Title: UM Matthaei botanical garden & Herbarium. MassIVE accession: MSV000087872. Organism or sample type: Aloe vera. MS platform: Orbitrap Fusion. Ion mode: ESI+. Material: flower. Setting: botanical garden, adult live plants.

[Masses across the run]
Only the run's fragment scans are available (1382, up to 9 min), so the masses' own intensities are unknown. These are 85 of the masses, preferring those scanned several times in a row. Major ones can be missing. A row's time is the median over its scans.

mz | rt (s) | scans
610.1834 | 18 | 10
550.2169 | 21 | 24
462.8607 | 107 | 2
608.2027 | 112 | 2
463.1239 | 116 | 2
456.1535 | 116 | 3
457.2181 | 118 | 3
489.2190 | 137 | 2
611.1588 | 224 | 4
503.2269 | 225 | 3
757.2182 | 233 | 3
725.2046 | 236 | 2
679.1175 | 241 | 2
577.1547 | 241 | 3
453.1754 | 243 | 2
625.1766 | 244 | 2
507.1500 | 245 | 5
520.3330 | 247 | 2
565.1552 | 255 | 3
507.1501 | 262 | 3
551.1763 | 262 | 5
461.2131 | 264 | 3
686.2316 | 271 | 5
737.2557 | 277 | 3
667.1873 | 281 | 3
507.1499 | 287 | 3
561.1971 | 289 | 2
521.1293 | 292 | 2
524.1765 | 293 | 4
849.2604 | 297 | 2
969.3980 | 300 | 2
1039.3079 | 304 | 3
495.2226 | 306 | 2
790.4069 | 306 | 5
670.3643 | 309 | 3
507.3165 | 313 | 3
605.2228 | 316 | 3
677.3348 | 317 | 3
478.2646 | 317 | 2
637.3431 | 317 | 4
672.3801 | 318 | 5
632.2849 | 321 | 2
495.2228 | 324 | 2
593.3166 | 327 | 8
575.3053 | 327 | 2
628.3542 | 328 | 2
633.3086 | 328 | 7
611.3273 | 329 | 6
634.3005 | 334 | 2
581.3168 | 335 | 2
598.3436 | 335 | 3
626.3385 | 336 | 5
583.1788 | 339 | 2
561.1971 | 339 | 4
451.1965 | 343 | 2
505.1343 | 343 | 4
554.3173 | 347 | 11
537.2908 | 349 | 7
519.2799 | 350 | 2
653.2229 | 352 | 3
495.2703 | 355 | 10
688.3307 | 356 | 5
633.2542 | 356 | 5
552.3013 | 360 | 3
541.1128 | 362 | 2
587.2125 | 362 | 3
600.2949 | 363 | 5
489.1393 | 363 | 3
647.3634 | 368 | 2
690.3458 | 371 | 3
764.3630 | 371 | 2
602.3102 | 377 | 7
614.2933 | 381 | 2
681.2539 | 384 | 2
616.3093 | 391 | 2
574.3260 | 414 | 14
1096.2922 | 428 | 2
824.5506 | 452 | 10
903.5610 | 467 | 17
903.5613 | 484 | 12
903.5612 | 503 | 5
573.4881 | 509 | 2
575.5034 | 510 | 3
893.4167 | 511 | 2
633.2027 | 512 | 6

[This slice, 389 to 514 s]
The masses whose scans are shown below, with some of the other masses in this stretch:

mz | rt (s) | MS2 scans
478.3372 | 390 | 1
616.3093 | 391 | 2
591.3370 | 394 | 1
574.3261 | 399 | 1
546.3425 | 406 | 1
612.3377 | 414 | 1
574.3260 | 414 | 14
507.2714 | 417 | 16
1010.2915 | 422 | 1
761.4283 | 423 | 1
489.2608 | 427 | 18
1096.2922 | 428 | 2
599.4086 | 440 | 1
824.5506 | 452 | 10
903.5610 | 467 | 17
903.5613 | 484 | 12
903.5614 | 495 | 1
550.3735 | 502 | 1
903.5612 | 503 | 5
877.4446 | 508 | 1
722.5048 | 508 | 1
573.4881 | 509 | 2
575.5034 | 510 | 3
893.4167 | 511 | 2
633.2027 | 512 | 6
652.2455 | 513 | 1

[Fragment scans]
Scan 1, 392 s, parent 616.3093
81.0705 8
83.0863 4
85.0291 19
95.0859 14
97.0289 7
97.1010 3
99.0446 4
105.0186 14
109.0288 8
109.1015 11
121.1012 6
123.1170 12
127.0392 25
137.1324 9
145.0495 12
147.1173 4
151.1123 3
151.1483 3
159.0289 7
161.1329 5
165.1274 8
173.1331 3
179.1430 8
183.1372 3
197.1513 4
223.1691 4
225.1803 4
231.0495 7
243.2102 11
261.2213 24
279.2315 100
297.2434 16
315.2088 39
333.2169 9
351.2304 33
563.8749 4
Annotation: Ranked ion formulas (unconfirmed): C31H47NNaO10+, score 0.10. By mass alone: 137.1324 C10H17+, 127.0392 C6H7O3+, 123.1170 C9H15+, 121.1012 C9H13+, 109.1015 C8H13+, 109.0288 C6H5O2+, 105.0186 C3H5O4+, 97.0289 C5H5O2+, 95.0859 C7H11+, 85.0291 C4H5O2+, 81.0705 C6H9+.

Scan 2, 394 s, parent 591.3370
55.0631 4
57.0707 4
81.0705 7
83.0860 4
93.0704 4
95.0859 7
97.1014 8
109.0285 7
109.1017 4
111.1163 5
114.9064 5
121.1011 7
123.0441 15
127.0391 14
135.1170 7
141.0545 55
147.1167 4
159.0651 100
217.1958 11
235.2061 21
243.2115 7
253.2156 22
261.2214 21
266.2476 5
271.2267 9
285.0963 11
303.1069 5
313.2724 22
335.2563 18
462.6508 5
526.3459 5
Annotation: By mass alone: 135.1170 C10H15+, 127.0391 C6H7O3+, 121.1011 C9H13+, 111.1163 C8H15+, 109.0285 C6H5O2+, 97.1014 C7H13+, 95.0859 C7H11+, 81.0705 C6H9+.

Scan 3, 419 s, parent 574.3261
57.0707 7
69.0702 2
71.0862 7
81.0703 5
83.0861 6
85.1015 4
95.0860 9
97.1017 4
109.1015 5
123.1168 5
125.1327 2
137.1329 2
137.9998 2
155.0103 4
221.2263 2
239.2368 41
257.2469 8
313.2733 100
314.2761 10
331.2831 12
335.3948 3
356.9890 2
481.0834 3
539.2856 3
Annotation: A weak lead: SQMG 16:0, C25H48O11S, [M+NH4]+.
Peaks:
57.0707 C4H9+
71.0862 C5H11+
81.0703 C6H9+
83.0861 C6H11+
95.0860 C7H11+
97.1017 C7H13+
109.1015 C8H13+
123.1168 C9H15+
239.2368 C16H31O+
257.2469 C16H33O2+
313.2733 C19H37O3+
331.2831 C19H39O4+

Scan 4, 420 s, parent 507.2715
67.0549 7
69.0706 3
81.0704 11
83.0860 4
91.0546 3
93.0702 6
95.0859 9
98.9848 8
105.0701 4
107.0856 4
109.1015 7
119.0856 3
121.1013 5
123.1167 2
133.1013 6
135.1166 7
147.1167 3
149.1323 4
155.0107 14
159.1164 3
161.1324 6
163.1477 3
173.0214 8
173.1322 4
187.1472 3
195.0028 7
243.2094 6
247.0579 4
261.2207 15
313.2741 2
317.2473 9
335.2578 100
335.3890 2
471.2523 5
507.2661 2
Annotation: Likely the lipid LPG 18:3 (C24H43O9P, [M+H]+).
Peaks:
67.0549 C5H7+
81.0704 C6H9+
93.0702 C7H9+
95.0859 C7H11+
98.9848 H4O4P+
107.0856 C8H11+
109.1015 C8H13+
121.1013 C9H13+
133.1013 C10H13+
135.1166 C10H15+
155.0107 C3H8O5P+
161.1324 C12H17+
173.0214 C3H10O6P+
173.1322 C13H17+
261.2207 C18H29O+
317.2473 C21H33O2+
335.2578 C21H35O3+ loss of C3H9O6P
471.2523 C24H40O7P+ loss of 2 H2O

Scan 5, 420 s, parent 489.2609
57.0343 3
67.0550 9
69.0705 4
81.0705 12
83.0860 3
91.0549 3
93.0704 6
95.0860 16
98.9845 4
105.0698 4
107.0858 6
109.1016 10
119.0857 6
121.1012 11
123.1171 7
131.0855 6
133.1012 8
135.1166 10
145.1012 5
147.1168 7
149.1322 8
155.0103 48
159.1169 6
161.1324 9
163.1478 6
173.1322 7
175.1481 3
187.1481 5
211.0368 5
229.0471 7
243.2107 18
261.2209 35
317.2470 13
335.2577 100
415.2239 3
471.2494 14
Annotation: Best ion formula, uncertain: C24H42O8P+.
Peaks:
67.0550 C5H7+
81.0705 C6H9+
93.0704 C7H9+
95.0860 C7H11+
98.9845 H4O4P+
107.0858 C8H11+
109.1016 C8H13+
119.0857 C9H11+
121.1012 C9H13+
123.1171 C9H15+
131.0855 C10H11+
133.1012 C10H13+
135.1166 C10H15+
145.1012 C11H13+
147.1168 C11H15+
149.1322 C11H17+
155.0103 C3H8O5P+
159.1169 C12H15+
161.1324 C12H17+
163.1478 C12H19+
173.1322 C13H17+
187.1481 C14H19+
211.0368 C6H12O6P+
229.0471 C6H14O7P+
243.2107 C18H27+
261.2209 C18H29O+
317.2470 C21H33O2+ loss of C3H9O6P
335.2577 C21H35O3+ loss of C3H7O5P
471.2494 C24H40O7P+ loss of H2O

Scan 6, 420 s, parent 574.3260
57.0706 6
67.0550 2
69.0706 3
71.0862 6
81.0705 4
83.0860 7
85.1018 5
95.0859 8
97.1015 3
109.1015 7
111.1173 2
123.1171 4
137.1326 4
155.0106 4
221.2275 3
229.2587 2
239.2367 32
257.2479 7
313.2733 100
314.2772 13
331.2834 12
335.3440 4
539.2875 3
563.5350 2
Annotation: A weak lead: SQMG 16:0, C25H48O11S, [M+NH4]+. A better scan would help confirm this.
Peaks:
57.0706 C4H9+
71.0862 C5H11+
81.0705 C6H9+
83.0860 C6H11+
85.1018 C6H13+
95.0859 C7H11+
109.1015 C8H13+
137.1326 C10H17+
239.2367 C16H31O+
257.2479 C16H33O2+
313.2733 C19H37O3+
331.2834 C19H39O4+

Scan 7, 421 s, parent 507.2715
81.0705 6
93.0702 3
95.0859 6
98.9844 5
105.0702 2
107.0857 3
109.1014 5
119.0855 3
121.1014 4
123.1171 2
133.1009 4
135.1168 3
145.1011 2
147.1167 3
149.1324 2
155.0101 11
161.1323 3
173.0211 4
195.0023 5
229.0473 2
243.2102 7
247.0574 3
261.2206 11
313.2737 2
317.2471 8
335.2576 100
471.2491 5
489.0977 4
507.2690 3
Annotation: Likely the lipid LPG 18:3 (C24H43O9P, [M+H]+).
Peaks:
81.0705 C6H9+
95.0859 C7H11+
98.9844 H4O4P+
109.1014 C8H13+
155.0101 C3H8O5P+
173.0211 C3H10O6P+
243.2102 C18H27+
261.2206 C18H29O+
317.2471 C21H33O2+
335.2576 C21H35O3+ loss of C3H9O6P
471.2491 C24H40O7P+ loss of 2 H2O
507.2690 C24H44O9P+ (precursor)

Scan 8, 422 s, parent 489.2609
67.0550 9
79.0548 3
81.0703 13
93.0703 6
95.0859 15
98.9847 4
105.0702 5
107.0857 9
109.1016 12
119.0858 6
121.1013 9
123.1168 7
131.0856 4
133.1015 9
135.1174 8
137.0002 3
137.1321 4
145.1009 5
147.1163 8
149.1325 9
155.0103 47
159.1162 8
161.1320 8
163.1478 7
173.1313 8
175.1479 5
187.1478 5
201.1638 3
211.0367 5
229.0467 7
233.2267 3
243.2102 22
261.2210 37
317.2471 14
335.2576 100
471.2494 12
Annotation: Best ion formula, uncertain: C24H42O8P+.
Peaks:
67.0550 C5H7+
81.0703 C6H9+
93.0703 C7H9+
95.0859 C7H11+
105.0702 C8H9+
107.0857 C8H11+
109.1016 C8H13+
119.0858 C9H11+
121.1013 C9H13+
123.1168 C9H15+
133.1015 C10H13+
135.1174 C10H15+
137.1321 C10H17+
145.1009 C11H13+
147.1163 C11H15+
149.1325 C11H17+
155.0103 C3H8O5P+
159.1162 C12H15+
161.1320 C12H17+
163.1478 C12H19+
175.1479 C13H19+
187.1478 C14H19+
211.0367 C6H12O6P+
229.0467 C6H14O7P+
243.2102 C18H27+
261.2210 C18H29O+
317.2471 C21H33O2+ loss of C3H9O6P
335.2576 C21H35O3+ loss of C3H7O5P
471.2494 C24H40O7P+ loss of H2O

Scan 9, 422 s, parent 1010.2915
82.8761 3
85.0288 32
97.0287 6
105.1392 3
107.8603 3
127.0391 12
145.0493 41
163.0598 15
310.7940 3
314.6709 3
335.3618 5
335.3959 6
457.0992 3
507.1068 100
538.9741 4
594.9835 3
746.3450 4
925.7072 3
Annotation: By mass alone: 127.0391 C6H7O3+, 97.0287 C5H5O2+, 85.0288 C4H5O2+.

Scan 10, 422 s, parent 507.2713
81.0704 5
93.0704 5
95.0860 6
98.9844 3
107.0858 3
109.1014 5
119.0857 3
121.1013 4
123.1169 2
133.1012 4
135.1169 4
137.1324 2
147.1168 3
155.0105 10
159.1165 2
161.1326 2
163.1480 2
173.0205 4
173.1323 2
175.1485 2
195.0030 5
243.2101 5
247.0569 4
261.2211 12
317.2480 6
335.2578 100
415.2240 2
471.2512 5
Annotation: Likely the lipid LPG 18:3 (C24H43O9P, [M+H]+).
Peaks:
81.0704 C6H9+
93.0704 C7H9+
95.0860 C7H11+
109.1014 C8H13+
135.1169 C10H15+
155.0105 C3H8O5P+
173.0205 C3H10O6P+
243.2101 C18H27+
261.2211 C18H29O+
317.2480 C21H33O2+
335.2578 C21H35O3+ loss of C3H9O6P
471.2512 C24H40O7P+ loss of 2 H2O

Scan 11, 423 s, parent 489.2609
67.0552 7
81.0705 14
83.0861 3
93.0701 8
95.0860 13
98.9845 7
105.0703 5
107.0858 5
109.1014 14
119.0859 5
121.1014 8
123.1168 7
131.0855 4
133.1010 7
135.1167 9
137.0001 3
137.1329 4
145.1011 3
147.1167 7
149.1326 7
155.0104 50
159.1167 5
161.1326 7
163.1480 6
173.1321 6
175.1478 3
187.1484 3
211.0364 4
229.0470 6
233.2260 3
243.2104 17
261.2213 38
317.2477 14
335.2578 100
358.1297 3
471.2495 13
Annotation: Best ion formula, uncertain: C24H42O8P+.
Peaks:
67.0552 C5H7+
81.0705 C6H9+
93.0701 C7H9+
95.0860 C7H11+
98.9845 H4O4P+
105.0703 C8H9+
107.0858 C8H11+
109.1014 C8H13+
119.0859 C9H11+
121.1014 C9H13+
123.1168 C9H15+
131.0855 C10H11+
133.1010 C10H13+
135.1167 C10H15+
147.1167 C11H15+
149.1326 C11H17+
155.0104 C3H8O5P+
159.1167 C12H15+
161.1326 C12H17+
163.1480 C12H19+
173.1321 C13H17+
229.0470 C6H14O7P+
243.2104 C18H27+
261.2213 C18H29O+
317.2477 C21H33O2+ loss of C3H9O6P
335.2578 C21H35O3+ loss of C3H7O5P
471.2495 C24H40O7P+ loss of H2O

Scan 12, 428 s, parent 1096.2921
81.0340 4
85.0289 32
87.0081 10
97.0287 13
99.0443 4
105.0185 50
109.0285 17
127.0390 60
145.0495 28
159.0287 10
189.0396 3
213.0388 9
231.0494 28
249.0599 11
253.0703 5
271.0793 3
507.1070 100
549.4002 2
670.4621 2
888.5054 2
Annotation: By mass alone: 109.0285 C6H5O2+, 105.0185 C3H5O4+, 97.0287 C5H5O2+, 87.0081 C3H3O3+, 85.0289 C4H5O2+.

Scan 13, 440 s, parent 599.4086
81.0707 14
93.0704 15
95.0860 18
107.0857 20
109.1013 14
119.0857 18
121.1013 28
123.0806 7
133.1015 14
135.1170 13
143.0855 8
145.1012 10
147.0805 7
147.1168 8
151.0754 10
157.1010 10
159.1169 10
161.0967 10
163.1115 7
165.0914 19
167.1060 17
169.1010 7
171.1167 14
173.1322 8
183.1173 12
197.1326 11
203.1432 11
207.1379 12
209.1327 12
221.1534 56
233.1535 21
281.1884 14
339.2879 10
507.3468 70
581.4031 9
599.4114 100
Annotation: Ion formula C40H55O4+; adduct and structure open.
Peaks:
81.0707 C6H9+
93.0704 C7H9+
95.0860 C7H11+
107.0857 C8H11+
109.1013 C8H13+
119.0857 C9H11+
121.1013 C9H13+
123.0806 C8H11O+
133.1015 C10H13+
135.1170 C10H15+
143.0855 C11H11+
145.1012 C11H13+
147.0805 C10H11O+
147.1168 C11H15+
151.0754 C9H11O2+
157.1010 C12H13+
159.1169 C12H15+
161.0967 C11H13O+
163.1115 C11H15O+
165.0914 C10H13O2+
167.1060 C10H15O2+
169.1010 C13H13+
171.1167 C13H15+
173.1322 C13H17+
183.1173 C14H15+
197.1326 C15H17+
203.1432 C14H19O+
207.1379 C13H19O2+
209.1327 C16H17+
221.1534 C14H21O2+
233.1535 C15H21O2+
339.2879 C21H39O3+
507.3468 C33H47O4+ loss of C7H8
599.4114 C40H55O4+ (precursor)

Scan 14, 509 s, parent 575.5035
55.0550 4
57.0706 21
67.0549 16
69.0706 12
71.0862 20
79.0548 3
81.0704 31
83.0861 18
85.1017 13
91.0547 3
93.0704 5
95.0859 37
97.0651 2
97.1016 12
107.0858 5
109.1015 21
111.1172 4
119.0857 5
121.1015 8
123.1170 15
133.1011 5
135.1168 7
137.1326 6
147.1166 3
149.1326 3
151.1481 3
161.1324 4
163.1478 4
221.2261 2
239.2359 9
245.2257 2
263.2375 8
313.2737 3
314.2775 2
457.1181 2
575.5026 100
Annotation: C37H67O4+; most likely C37H68O5 as [M+H-H2O]+. No structure assigned.
Peaks:
55.0550 C4H7+
57.0706 C4H9+
67.0549 C5H7+
69.0706 C5H9+
71.0862 C5H11+
79.0548 C6H7+
81.0704 C6H9+
83.0861 C6H11+
85.1017 C6H13+
91.0547 C7H7+
93.0704 C7H9+
95.0859 C7H11+
97.0651 C6H9O+
97.1016 C7H13+
107.0858 C8H11+
109.1015 C8H13+
111.1172 C8H15+
119.0857 C9H11+
121.1015 C9H13+
123.1170 C9H15+
133.1011 C10H13+
135.1168 C10H15+
137.1326 C10H17+
147.1166 C11H15+
149.1326 C11H17+
151.1481 C11H19+
161.1324 C12H17+
163.1478 C12H19+
221.2261 C16H29+
245.2257 C18H29+
263.2375 C18H31O+
313.2737 C19H37O3+
575.5026 C37H67O4+ (precursor)

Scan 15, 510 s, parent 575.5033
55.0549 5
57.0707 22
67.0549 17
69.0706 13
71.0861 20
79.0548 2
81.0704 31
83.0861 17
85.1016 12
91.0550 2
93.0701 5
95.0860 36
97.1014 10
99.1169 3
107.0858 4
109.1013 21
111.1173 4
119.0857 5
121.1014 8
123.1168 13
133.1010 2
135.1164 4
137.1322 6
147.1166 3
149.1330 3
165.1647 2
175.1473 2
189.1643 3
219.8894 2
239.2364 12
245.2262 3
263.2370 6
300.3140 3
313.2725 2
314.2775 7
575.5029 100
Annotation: C37H67O4+; most likely C37H68O5 as [M+H-H2O]+. No structure assigned. Class: Glycerolipids.
Peaks:
55.0549 C4H7+
57.0707 C4H9+
67.0549 C5H7+
69.0706 C5H9+
71.0861 C5H11+
79.0548 C6H7+
81.0704 C6H9+
83.0861 C6H11+
85.1016 C6H13+
91.0550 C7H7+
93.0701 C7H9+
95.0860 C7H11+
97.1014 C7H13+
99.1169 C7H15+
107.0858 C8H11+
109.1013 C8H13+
111.1173 C8H15+
119.0857 C9H11+
121.1014 C9H13+
123.1168 C9H15+
133.1010 C10H13+
135.1164 C10H15+
137.1322 C10H17+
147.1166 C11H15+
149.1330 C11H17+
165.1647 C12H21+
175.1473 C13H19+
189.1643 C14H21+
239.2364 C16H31O+
245.2262 C18H29+
263.2370 C18H31O+
313.2725 C19H37O3+
575.5029 C37H67O4+ (precursor)

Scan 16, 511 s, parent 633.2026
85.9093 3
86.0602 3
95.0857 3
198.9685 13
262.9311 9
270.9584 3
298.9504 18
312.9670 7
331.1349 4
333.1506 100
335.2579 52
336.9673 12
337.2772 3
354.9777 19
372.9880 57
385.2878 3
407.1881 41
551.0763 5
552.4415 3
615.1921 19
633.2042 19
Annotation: The ion is best explained as C31H37BrF3N4O2+.
Peaks:
198.9685 C4H6BrF2N2+
331.1349 C20H16FN4+
333.1506 C20H18FN4+
335.2579 C19H33N3O2+•
354.9777 C18H9BrFO2+
372.9880 C16H8BrF2N4+
615.1921 C31H35BrF3N4O+ loss of H2O
633.2042 C31H37BrF3N4O2+ (precursor)

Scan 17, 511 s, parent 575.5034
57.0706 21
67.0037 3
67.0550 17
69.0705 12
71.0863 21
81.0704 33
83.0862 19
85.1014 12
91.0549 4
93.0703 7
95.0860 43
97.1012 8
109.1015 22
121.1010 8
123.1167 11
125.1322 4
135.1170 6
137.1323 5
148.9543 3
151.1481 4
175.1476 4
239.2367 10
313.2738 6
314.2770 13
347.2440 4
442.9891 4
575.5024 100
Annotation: C37H67O4+; most likely C37H68O5 as [M+H-H2O]+. No structure assigned. Class: Glycerolipids.
Peaks:
57.0706 C4H9+
67.0550 C5H7+
69.0705 C5H9+
71.0863 C5H11+
81.0704 C6H9+
83.0862 C6H11+
85.1014 C6H13+
91.0549 C7H7+
93.0703 C7H9+
95.0860 C7H11+
97.1012 C7H13+
109.1015 C8H13+
121.1010 C9H13+
123.1167 C9H15+
125.1322 C9H17+
135.1170 C10H15+
137.1323 C10H17+
151.1481 C11H19+
175.1476 C13H19+
239.2367 C16H31O+
313.2738 C19H37O3+
575.5024 C37H67O4+ (precursor)

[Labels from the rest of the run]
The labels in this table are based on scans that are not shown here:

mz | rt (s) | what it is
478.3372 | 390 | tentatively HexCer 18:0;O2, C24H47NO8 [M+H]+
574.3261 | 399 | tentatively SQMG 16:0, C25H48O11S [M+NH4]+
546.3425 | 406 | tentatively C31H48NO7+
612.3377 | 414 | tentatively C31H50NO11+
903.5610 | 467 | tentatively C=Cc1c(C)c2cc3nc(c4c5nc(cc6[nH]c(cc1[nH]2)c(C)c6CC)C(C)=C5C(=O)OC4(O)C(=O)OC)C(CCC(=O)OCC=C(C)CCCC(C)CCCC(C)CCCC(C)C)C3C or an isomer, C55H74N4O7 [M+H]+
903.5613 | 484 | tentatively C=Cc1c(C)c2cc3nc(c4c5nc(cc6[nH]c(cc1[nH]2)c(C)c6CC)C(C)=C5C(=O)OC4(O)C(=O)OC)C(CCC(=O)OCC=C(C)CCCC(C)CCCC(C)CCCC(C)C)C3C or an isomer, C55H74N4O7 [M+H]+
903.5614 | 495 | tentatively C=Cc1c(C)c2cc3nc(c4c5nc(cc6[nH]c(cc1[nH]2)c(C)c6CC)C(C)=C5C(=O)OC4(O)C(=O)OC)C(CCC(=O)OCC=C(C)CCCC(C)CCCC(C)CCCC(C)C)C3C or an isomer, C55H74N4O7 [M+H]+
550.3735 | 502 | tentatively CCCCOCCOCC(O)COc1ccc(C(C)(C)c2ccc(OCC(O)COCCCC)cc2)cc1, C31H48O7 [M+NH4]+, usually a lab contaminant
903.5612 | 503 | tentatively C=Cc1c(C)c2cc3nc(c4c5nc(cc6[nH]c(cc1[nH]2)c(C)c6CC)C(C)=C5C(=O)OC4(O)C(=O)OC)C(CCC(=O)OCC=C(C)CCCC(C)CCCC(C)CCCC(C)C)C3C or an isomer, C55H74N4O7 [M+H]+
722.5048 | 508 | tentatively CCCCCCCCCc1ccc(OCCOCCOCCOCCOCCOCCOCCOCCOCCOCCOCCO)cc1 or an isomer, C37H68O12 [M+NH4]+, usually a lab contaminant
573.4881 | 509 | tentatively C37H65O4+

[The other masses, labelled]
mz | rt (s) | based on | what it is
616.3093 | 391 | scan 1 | unknown
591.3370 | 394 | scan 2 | unknown
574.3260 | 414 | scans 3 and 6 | tentatively SQMG 16:0, C25H48O11S [M+NH4]+
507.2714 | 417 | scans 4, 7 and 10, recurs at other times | likely LPG 18:3, C24H43O9P [M+H]+ (perhaps background, or a peak's tail)
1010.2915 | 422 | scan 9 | unknown
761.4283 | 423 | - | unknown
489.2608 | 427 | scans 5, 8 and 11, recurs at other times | tentatively C24H42O8P+ (perhaps background, or a peak's tail)
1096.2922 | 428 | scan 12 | unknown
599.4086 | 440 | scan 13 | C40H55O4+
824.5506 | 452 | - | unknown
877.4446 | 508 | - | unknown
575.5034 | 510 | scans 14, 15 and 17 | probably C37H68O5 [M+H-H2O]+
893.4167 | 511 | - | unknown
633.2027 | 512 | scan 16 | C31H37BrF3N4O2+
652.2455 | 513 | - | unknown